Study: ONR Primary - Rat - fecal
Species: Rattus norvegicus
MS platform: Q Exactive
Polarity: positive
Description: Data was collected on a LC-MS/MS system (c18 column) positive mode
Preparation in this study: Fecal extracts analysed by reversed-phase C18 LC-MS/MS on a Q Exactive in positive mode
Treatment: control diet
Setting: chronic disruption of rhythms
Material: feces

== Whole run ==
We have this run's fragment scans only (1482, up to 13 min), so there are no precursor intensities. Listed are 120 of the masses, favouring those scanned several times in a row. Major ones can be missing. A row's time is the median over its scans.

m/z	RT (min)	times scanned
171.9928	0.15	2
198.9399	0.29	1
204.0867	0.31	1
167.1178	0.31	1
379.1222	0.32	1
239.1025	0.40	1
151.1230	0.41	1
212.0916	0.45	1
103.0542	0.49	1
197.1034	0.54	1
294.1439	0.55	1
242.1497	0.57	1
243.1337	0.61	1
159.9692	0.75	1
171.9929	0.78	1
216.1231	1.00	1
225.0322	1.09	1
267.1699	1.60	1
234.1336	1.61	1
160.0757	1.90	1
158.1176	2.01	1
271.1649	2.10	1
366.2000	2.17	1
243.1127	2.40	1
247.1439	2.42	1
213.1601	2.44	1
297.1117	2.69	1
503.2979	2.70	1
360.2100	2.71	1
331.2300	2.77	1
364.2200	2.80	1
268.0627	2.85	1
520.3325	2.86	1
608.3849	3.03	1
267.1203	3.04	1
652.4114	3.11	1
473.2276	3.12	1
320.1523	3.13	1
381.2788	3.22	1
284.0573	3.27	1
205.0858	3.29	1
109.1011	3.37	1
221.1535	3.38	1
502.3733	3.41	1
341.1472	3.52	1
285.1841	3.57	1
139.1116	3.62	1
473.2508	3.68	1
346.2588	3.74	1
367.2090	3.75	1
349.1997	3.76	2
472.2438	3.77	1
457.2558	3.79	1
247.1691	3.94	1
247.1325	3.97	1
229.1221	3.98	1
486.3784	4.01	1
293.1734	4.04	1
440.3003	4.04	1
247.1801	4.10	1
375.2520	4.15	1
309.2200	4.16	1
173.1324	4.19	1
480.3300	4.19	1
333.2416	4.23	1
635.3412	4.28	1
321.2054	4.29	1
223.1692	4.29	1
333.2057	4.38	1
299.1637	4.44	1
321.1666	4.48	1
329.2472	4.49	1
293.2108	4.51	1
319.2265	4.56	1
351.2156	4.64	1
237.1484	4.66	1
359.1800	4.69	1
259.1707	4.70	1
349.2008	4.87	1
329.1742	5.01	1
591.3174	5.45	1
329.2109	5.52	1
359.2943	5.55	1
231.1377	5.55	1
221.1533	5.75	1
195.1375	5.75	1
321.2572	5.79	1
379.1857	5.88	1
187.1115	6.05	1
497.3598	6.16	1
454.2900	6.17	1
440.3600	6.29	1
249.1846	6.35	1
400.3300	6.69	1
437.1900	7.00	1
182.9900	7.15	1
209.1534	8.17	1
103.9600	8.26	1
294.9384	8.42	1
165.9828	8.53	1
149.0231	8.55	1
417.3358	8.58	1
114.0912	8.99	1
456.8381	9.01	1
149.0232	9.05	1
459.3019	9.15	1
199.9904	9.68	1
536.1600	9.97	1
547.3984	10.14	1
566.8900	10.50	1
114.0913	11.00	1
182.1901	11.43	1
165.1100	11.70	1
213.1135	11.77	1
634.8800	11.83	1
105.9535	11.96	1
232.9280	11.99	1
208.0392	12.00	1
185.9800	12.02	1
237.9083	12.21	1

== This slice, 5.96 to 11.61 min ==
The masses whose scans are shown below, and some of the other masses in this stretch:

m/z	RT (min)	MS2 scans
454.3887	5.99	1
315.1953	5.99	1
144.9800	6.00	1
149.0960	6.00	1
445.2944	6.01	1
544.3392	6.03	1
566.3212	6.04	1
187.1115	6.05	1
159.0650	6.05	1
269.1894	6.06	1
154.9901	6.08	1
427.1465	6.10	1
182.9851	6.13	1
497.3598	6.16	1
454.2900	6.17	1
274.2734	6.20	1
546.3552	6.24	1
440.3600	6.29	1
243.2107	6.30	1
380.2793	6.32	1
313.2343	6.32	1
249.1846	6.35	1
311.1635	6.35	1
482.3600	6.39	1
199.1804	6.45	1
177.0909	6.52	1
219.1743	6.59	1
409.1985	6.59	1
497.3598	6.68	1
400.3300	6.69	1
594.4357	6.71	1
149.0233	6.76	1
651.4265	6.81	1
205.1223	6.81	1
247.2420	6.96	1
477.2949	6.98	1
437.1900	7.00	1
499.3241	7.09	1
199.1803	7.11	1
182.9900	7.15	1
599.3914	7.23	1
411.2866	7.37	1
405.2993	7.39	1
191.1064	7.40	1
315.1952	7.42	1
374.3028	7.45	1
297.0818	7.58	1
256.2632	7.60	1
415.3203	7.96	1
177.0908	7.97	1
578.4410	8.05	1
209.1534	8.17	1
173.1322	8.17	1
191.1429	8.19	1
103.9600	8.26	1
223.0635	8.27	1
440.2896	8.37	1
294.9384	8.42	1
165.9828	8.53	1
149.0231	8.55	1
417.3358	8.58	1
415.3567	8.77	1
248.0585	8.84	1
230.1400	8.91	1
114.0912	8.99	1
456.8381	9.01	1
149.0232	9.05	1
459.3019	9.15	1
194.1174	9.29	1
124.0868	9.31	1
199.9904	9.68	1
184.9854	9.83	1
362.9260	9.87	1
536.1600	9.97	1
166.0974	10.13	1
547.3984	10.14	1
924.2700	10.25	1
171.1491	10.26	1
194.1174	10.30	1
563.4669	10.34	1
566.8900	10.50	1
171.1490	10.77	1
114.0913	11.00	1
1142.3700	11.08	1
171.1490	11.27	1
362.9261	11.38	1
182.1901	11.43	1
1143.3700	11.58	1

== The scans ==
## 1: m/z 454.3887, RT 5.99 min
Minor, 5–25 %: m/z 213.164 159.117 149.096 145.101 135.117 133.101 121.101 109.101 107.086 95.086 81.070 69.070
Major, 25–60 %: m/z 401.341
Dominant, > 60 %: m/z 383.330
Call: Likely 5beta-cholestane-3alpha,7alpha,12alpha,26-tetrol, CC(CO)CCCC(C)C1CCC2C3C(O)CC4CC(O)CCC4(C)C3CC(O)C12C or a close isomer (C27H48O4, [M+NH4]+). Class: Steroids and steroid derivatives.
Chance of each structure for C27H48O4 [M+NH4]+:
- 5beta-cholestane-3alpha,7alpha,12alpha,26-tetrol, CC(CO)CCCC(C)C1CCC2C3C(O)CC4CC(O)CCC4(C)C3CC(O)C12C (0.40)
- 5beta-Cholestane-3alpha,7alpha,12alpha,23-tetrol, CC(C)CC(O)CC(C)C1CCC2C3C(O)CC4CC(O)CCC4(C)C3CC(O)C12C (0.05)
- Cholestane-3,7,12,25-tetrol, CC(CCCC(C)(C)O)C1CCC2C3C(O)CC4CC(O)CCC4(C)C3CC(O)C12C (0.04)
- 5alpha-Cholestane-3alpha,7alpha,16alpha,26-tetrol, CC(CO)CCCC(C)C1C(O)CC2C3C(O)CC4CC(O)CCC4(C)C3CCC21C (0.04)
- 5beta-cholestane-3alpha,7alpha,12alpha,24-tetrol, CC(C)C(O)CCC(C)C1CCC2C3C(O)CC4CC(O)CCC4(C)C3CC(O)C12C (0.03)
- none of these (0.44)
Peak assignments:
- 401.341 C27H45O2+ (loss of 2 H2O + NH3)
- 383.330 C27H43O+
- 213.164 C16H21+
- 159.117 C12H15+
- 149.096 C10H13O+
- 145.101 C11H13+
- 135.117 C10H15+
- 133.101 C10H13+
- 121.101 C9H13+
- 109.101 C8H13+
- 107.086 C8H11+
- 95.086 C7H11+
- 81.070 C6H9+
- 69.070 C5H9+

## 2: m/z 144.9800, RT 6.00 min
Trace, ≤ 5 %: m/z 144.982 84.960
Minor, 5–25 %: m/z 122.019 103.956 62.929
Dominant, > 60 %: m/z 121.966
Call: Reads as inorganic or metal-containing ion.

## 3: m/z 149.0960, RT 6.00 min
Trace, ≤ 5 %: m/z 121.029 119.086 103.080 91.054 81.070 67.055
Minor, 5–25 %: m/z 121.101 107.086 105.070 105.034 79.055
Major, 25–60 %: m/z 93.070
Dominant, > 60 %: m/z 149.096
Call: The ion is C10H13O+.
Peak assignments:
- 149.096 precursor
- 121.101 C9H13+ (loss of CO)
- 119.086 C9H11+ (loss of CH2O)
- 107.086 C8H11+ (loss of C2H2O)
- 105.070 C8H9+ (loss of C2H4O)
- 105.034 C7H5O+ (loss of C3H8)
- 93.070 C7H9+ (loss of C3H4O)
- 91.054 C7H7+ (loss of C3H6O)
- 81.070 C6H9+ (loss of C4H4O)
- 79.055 C6H7+ (loss of C4H6O)
- 67.055 C5H7+ (loss of C5H6O)

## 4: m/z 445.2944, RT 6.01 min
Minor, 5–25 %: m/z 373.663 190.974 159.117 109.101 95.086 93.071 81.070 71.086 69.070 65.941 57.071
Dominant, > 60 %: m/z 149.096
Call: Ion formula probably C27H41O5+.
Peak assignments:
- 159.117 C12H15+
- 149.096 C10H13O+
- 109.101 C8H13+
- 95.086 C7H11+
- 93.071 C7H9+
- 81.070 C6H9+
- 71.086 C5H11+
- 69.070 C5H9+
- 57.071 C4H9+

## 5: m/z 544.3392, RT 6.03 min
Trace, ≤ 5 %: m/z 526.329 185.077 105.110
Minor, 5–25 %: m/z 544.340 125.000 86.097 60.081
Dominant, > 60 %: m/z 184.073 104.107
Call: Level 3: LPC 20:4 | C28H50NO7P | [M+H]+.
Peak assignments:
- 544.340 precursor
- 184.073 C5H15NO4P+
- 125.000 C2H6O4P+
- 104.107 C5H14NO+
- 86.097 C5H12N+
- 60.081 C3H10N+

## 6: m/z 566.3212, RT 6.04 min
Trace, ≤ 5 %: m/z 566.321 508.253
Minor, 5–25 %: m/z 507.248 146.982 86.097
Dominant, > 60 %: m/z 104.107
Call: Appears at about the same time as scan 5, and the two masses fit one molecule, C28H50NO7P, as [M+H]+ there and [M+Na]+ here. A weak lead: LPC 20:4, C28H50NO7P, [M+Na]+.
Peak assignments:
- 566.321 precursor
- 507.248 C25H41NaO7P+ (loss of C3H9N)
- 146.982 C2H5NaO4P+
- 104.107 C5H14NO+
- 86.097 C5H12N+

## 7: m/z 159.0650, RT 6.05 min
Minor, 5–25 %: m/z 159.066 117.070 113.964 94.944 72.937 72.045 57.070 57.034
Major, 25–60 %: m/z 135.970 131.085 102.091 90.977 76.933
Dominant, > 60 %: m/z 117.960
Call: Reads as inorganic or metal-containing ion. A better scan would help confirm this.

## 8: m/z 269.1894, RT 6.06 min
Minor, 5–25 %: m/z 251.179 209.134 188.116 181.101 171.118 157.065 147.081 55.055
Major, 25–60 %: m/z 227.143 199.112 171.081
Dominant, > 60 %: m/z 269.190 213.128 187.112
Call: The ion is C19H25O+. Class: Prenol lipids.
Peak assignments:
- 269.190 precursor
- 251.179 C19H23+ (loss of H2O)
- 227.143 C16H19O+ (loss of C3H6)
- 213.128 C15H17O+ (loss of C4H8)
- 209.134 C16H17+ (loss of C3H8O)
- 199.112 C14H15O+ (loss of C5H10)
- 187.112 C13H15O+ (loss of C6H10)
- 181.101 C14H13+ (loss of C5H12O)
- 171.081 C12H11O+ (loss of C7H14)
- 157.065 C11H9O+
- 147.081 C10H11O+
- 55.055 C4H7+

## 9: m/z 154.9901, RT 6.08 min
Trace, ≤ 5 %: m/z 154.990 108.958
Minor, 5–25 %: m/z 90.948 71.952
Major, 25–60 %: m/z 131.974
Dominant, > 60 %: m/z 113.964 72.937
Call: Reads as inorganic or metal-containing ion.

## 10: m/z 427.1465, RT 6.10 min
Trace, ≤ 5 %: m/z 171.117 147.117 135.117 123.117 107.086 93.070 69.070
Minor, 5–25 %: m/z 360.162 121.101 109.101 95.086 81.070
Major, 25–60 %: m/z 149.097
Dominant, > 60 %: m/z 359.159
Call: By mass alone: 149.097 C10H13O+, 121.101 C9H13+, 109.101 C8H13+, 95.086 C7H11+, 81.070 C6H9+.

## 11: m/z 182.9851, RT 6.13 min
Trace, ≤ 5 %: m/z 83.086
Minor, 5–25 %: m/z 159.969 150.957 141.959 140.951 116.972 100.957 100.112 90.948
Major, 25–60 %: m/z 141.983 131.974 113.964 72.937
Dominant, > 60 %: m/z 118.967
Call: Reads as inorganic or metal-containing ion.

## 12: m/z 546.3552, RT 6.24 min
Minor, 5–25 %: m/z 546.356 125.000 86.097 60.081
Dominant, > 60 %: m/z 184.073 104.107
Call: lysophosphatidylcholine; LPC 20:3; C28H52NO7P; [M+H]+.
Peak assignments:
- 546.356 precursor
- 184.073 C5H15NO4P+
- 125.000 C2H6O4P+
- 104.107 C5H14NO+
- 86.097 C5H12N+
- 60.081 C3H10N+

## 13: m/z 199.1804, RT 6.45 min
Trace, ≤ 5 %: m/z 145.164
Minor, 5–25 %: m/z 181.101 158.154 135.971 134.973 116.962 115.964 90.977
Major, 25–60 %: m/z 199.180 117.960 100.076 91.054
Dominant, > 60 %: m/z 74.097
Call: Likely formula C11H22N2O ([M+H]+, ion C11H23N2O+). Class: Organic carbonic acids and derivatives.
Chance of each structure for C11H22N2O [M+H]+:
- 3-cyclohexyl-1,1-diethylurea, CCN(CC)C(=O)NC1CCCCC1 (0.38)
- none of these (0.62)
Peak assignments:
- 199.180 precursor
- 158.154 C9H20NO+ (loss of C2H3N)
- 100.076 C5H10NO+ (loss of C6H13N)
- 91.054 C7H7+
- 74.097 C4H12N+

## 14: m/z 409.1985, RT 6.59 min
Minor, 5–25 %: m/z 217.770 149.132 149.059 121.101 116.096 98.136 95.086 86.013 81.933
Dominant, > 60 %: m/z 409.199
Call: The ion is C23H30NaO5+. This ion alone may not settle the call.
Peak assignments:
- 409.199 precursor
- 149.132 C11H17+
- 149.059 C9H9O2+
- 121.101 C9H13+
- 95.086 C7H11+

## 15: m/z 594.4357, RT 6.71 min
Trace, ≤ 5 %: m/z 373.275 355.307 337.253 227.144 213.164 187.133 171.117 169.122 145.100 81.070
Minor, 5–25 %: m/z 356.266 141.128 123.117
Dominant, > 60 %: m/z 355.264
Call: Likely formula C34H56O7 ([M+NH4]+, ion C34H60NO7+). Much of the strong signal is not assigned to this ion.

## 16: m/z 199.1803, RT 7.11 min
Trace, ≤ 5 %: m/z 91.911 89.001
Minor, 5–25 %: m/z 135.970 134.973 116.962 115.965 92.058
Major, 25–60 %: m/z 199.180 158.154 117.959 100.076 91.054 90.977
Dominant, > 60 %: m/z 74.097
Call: Likely formula C11H22N2O ([M+H]+, ion C11H23N2O+). Class: Organic carbonic acids and derivatives.
Chance of each structure for C11H22N2O [M+H]+:
- 3-cyclohexyl-1,1-diethylurea, CCN(CC)C(=O)NC1CCCCC1 (0.38)
- none of these (0.62)
Peak assignments:
- 199.180 precursor
- 158.154 C9H20NO+ (loss of C2H3N)
- 100.076 C5H10NO+ (loss of C6H13N)
- 91.054 C7H7+
- 74.097 C4H12N+

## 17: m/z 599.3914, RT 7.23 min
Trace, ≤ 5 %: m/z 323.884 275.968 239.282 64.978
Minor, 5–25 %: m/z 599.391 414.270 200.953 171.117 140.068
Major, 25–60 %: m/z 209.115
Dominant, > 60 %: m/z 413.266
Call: Likely formula C34H56O7 ([M+Na]+, ion C34H56NaO7+). Class: Steroids and steroid derivatives.
Peak assignments:
- 599.391 precursor
- 413.266 C24H38NaO4+
- 209.115 C10H18NaO3+
- 171.117 C13H15+

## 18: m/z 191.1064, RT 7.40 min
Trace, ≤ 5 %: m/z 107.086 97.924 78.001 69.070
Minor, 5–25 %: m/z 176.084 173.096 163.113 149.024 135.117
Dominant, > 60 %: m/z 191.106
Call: The ion is C12H15O2+.
Peak assignments:
- 191.106 precursor
- 176.084 C11H12O2+•
- 173.096 C12H13O+ (loss of H2O)
- 135.117 C10H15+ (loss of C2O2)
- 107.086 C8H11+ (loss of C4H4O2)
- 69.070 C5H9+

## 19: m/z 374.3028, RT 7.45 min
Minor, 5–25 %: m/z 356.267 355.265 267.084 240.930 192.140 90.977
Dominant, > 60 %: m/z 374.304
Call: The ion is C22H41NNaO2+. This ion alone may not settle the call.

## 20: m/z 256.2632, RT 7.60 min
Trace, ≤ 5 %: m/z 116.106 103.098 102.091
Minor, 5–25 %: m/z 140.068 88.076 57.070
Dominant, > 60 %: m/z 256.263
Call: Palmitamide, CCCCCCCCCCCCCCCC(N)=O or a close isomer (C16H33NO, [M+H]+). Class: Fatty Acyls.
Peak assignments:
- 256.263 precursor
- 116.106 C6H14NO+
- 102.091 C5H12NO+
- 88.076 C4H10NO+
- 57.070 C4H9+

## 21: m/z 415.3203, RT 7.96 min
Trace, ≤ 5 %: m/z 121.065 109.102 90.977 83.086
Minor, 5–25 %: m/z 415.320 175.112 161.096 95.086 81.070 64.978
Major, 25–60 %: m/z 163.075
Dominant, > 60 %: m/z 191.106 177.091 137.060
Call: The ion is C27H43O3+. Class: Prenol lipids.
Peak assignments:
- 415.320 precursor
- 191.106 C12H15O2+
- 177.091 C11H13O2+
- 175.112 C12H15O+
- 163.075 C10H11O2+
- 161.096 C11H13O+
- 137.060 C8H9O2+
- 121.065 C8H9O+
- 109.102 C8H13+
- 95.086 C7H11+
- 81.070 C6H9+

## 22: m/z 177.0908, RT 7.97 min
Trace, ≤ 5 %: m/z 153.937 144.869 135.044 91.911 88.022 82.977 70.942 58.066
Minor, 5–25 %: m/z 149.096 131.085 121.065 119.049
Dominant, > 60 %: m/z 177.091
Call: The ion is C11H13O2+.
Peak assignments:
- 177.091 precursor
- 149.096 C10H13O+ (loss of CO)
- 135.044 C8H7O2+ (loss of C3H6)
- 131.085 C10H11+ (loss of CH2O2)
- 121.065 C8H9O+ (loss of C3H4O)
- 119.049 C8H7O+ (loss of C3H6O)

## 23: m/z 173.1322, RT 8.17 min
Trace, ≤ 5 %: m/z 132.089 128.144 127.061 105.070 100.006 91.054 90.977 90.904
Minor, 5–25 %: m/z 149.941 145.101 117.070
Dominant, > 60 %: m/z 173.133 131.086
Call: The ion is C13H17+.
Chance of each structure for C13H18O [M+H-H2O]+:
- 2-(5,6,7,8-tetrahydronaphthalen-2-yl)propan-2-ol, CC(C)(O)c1ccc2c(c1)CCCC2 (0.18)
- 4-(4-propan-2-ylphenyl)but-3-en-2-ol, CC(O)C=Cc1ccc(C(C)C)cc1 (0.09)
- 2-methyl-6-propan-2-yl-2,3-dihydro-1H-inden-1-ol, CC(C)c1ccc2c(c1)C(O)C(C)C2 (0.05)
- 2-(5,6,7,8-tetrahydronaphthalen-1-yl)propan-2-ol, CC(C)(O)c1cccc2c1CCCC2 (0.04)
- none of these (0.64)
Peak assignments:
- 173.133 precursor
- 145.101 C11H13+ (loss of C2H4)
- 131.086 C10H11+ (loss of C3H6)
- 117.070 C9H9+ (loss of C4H8)
- 105.070 C8H9+ (loss of C5H8)
- 91.054 C7H7+ (loss of C6H10)

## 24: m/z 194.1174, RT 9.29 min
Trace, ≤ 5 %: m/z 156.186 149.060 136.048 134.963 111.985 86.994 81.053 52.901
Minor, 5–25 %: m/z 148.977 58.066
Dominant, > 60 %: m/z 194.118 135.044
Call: Likely formula C11H15NO2 ([M+H]+, ion C11H16NO2+).
Chance of each structure for C11H15NO2 [M+H]+:
- 1,3-Benzodioxolylbutanamine, CCC(N)Cc1ccc2c(c1)OCO2 (0.08)
- CNC(C)Cc1cccc(C(=O)O)c1 (in silico) (0.03)
- none of these (0.89)
Peak assignments:
- 194.118 precursor
- 149.060 C9H9O2+ (loss of C2H7N)
- 135.044 C8H7O2+ (loss of C3H9N)
- 58.066 C3H8N+

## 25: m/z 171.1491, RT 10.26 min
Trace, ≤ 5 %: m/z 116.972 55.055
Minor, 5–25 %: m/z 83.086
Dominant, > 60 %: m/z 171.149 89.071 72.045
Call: Likely formula C9H18N2O ([M+H]+, ion C9H19N2O+).
Chance of each structure for C9H18N2O [M+H]+:
- 3-Cyclohexyl-1,1-dimethylurea, CN(C)C(=O)NC1CCCCC1 (0.28)
- none of these (0.72)
Peak assignments:
- 171.149 precursor
- 89.071 C3H9N2O+ (loss of C6H10)
- 83.086 C6H11+ (loss of C3H8N2O)
- 72.045 C3H6NO+ (loss of C6H13N)
- 55.055 C4H7+

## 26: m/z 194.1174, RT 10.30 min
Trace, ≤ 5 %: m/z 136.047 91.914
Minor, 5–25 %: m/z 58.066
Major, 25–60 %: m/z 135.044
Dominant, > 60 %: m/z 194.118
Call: Likely formula C11H15NO2 ([M+H]+, ion C11H16NO2+).
Chance of each structure for C11H15NO2 [M+H]+:
- 1,3-Benzodioxolylbutanamine, CCC(N)Cc1ccc2c(c1)OCO2 (0.17)
- 3-[[ethyl(methyl)amino]methyl]benzoic acid, CCN(C)Cc1cccc(C(=O)O)c1 (0.05)
- none of these (0.78)
Peak assignments:
- 194.118 precursor
- 135.044 C8H7O2+ (loss of C3H9N)
- 58.066 C3H8N+

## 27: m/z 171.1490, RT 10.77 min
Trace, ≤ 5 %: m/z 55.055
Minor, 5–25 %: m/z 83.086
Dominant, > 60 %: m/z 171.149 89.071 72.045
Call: Likely formula C9H18N2O ([M+H]+, ion C9H19N2O+).
Chance of each structure for C9H18N2O [M+H]+:
- 3-Cyclohexyl-1,1-dimethylurea, CN(C)C(=O)NC1CCCCC1 (0.28)
- none of these (0.72)
Peak assignments:
- 171.149 precursor
- 89.071 C3H9N2O+ (loss of C6H10)
- 83.086 C6H11+ (loss of C3H8N2O)
- 72.045 C3H6NO+ (loss of C6H13N)

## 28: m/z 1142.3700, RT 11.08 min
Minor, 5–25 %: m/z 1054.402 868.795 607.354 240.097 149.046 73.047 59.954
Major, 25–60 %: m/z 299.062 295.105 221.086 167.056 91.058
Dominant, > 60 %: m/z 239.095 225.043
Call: Reads as siloxane background ion.

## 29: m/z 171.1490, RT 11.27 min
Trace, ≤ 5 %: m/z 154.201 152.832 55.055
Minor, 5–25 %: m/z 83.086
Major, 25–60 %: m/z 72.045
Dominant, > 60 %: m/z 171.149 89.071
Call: Likely formula C9H18N2O ([M+H]+, ion C9H19N2O+).
Chance of each structure for C9H18N2O [M+H]+:
- 3-Cyclohexyl-1,1-dimethylurea, CN(C)C(=O)NC1CCCCC1 (0.28)
- none of these (0.72)
Peak assignments:
- 171.149 precursor
- 89.071 C3H9N2O+ (loss of C6H10)
- 83.086 C6H11+ (loss of C3H8N2O)
- 72.045 C3H6NO+ (loss of C6H13N)
- 55.055 C4H7+

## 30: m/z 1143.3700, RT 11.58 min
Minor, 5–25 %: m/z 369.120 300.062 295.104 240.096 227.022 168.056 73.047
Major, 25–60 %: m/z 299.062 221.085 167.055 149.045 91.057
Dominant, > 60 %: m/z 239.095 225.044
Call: Reads as siloxane background ion.

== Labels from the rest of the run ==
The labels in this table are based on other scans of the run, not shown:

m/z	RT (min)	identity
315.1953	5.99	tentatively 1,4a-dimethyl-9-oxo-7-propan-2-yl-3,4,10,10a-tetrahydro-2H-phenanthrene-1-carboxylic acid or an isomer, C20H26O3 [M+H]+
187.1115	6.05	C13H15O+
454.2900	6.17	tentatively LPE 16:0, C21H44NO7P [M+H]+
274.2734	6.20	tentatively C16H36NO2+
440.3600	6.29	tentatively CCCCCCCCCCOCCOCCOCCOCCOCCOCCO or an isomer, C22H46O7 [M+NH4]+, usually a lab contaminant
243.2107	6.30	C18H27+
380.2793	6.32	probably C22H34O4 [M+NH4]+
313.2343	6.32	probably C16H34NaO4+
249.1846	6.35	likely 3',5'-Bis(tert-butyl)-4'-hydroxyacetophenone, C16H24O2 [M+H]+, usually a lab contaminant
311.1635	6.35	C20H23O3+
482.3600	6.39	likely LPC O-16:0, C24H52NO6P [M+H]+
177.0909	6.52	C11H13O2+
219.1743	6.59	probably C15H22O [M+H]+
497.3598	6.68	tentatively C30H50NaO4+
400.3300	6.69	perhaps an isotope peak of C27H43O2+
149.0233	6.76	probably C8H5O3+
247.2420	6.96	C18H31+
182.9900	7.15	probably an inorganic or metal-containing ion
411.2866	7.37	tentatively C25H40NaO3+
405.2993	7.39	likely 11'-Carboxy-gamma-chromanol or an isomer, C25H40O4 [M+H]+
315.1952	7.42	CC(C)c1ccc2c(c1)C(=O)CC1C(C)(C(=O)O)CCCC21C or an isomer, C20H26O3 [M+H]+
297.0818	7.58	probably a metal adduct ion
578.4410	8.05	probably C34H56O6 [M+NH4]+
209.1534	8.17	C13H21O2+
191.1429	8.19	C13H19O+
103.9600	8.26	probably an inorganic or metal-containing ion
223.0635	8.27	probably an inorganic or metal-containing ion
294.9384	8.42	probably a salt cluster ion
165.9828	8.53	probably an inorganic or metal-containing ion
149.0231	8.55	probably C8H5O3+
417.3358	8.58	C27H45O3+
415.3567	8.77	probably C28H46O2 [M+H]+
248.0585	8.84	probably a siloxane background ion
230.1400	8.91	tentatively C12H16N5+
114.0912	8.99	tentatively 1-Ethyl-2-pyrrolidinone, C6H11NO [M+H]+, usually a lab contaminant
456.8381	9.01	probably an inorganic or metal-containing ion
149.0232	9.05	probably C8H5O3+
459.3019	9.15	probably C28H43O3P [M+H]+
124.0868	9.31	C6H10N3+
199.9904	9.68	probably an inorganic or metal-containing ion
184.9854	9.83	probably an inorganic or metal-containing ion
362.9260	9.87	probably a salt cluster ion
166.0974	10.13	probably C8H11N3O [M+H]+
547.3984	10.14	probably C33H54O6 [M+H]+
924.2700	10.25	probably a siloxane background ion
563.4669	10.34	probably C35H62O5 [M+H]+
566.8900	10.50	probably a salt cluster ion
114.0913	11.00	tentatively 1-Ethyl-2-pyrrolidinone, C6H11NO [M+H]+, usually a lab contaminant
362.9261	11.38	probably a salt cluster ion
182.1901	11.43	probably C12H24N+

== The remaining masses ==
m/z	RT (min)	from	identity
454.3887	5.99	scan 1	likely 5beta-cholestane-3alpha,7alpha,12alpha,26-tetrol or an isomer, C27H48O4 [M+NH4]+
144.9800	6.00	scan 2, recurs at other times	probably an inorganic or metal-containing ion (perhaps background, or a peak's tail)
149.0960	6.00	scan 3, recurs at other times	C10H13O+ (perhaps background, or a peak's tail)
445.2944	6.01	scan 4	tentatively C27H41O5+
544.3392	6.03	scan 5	LPC 20:4, C28H50NO7P [M+H]+
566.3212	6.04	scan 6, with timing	probably [M+Na]+ of the molecule that gives 544.3392 (LPC 20:4)
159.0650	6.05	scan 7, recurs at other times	probably an inorganic or metal-containing ion (perhaps background, or a peak's tail)
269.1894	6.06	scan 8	C19H25O+
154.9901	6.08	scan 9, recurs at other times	probably an inorganic or metal-containing ion (perhaps background, or a peak's tail)
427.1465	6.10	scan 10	unassigned
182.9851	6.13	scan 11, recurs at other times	probably an inorganic or metal-containing ion (perhaps background, or a peak's tail)
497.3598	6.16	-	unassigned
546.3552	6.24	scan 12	LPC 20:3, C28H52NO7P [M+H]+
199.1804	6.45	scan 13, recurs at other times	probably C11H22N2O [M+H]+ (perhaps background, or a peak's tail)
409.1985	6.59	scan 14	probably C23H30NaO5+
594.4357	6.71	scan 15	probably C34H56O7 [M+NH4]+ (the spectrum may be mixed)
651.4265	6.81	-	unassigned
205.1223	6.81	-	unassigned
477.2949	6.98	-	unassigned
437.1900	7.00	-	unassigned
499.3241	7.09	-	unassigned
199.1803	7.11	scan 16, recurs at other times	probably C11H22N2O [M+H]+ (perhaps background, or a peak's tail)
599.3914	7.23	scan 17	probably C34H56O7 [M+Na]+
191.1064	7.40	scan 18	C12H15O2+
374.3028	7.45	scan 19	probably C22H41NNaO2+
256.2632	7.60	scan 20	Palmitamide or an isomer, C16H33NO [M+H]+, usually a lab contaminant
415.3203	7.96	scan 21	C27H43O3+
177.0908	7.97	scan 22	C11H13O2+
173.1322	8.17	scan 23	C13H17+
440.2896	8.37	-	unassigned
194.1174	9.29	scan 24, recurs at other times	probably C11H15NO2 [M+H]+ (perhaps background, or a peak's tail)
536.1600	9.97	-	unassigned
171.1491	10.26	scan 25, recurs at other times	probably C9H18N2O [M+H]+ (perhaps background, or a peak's tail)
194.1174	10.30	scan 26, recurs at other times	probably C11H15NO2 [M+H]+ (perhaps background, or a peak's tail)
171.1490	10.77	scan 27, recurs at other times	probably C9H18N2O [M+H]+ (perhaps background, or a peak's tail)
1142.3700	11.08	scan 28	probably a siloxane background ion
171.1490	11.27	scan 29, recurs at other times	probably C9H18N2O [M+H]+ (perhaps background, or a peak's tail)
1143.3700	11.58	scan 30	probably a siloxane background ion

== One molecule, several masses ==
- At 6.03 min, 2 masses probably come from one molecule, LPC 20:4 (C28H50NO7P): 544.3392 [M+H]+ and 566.3212 [M+Na]+.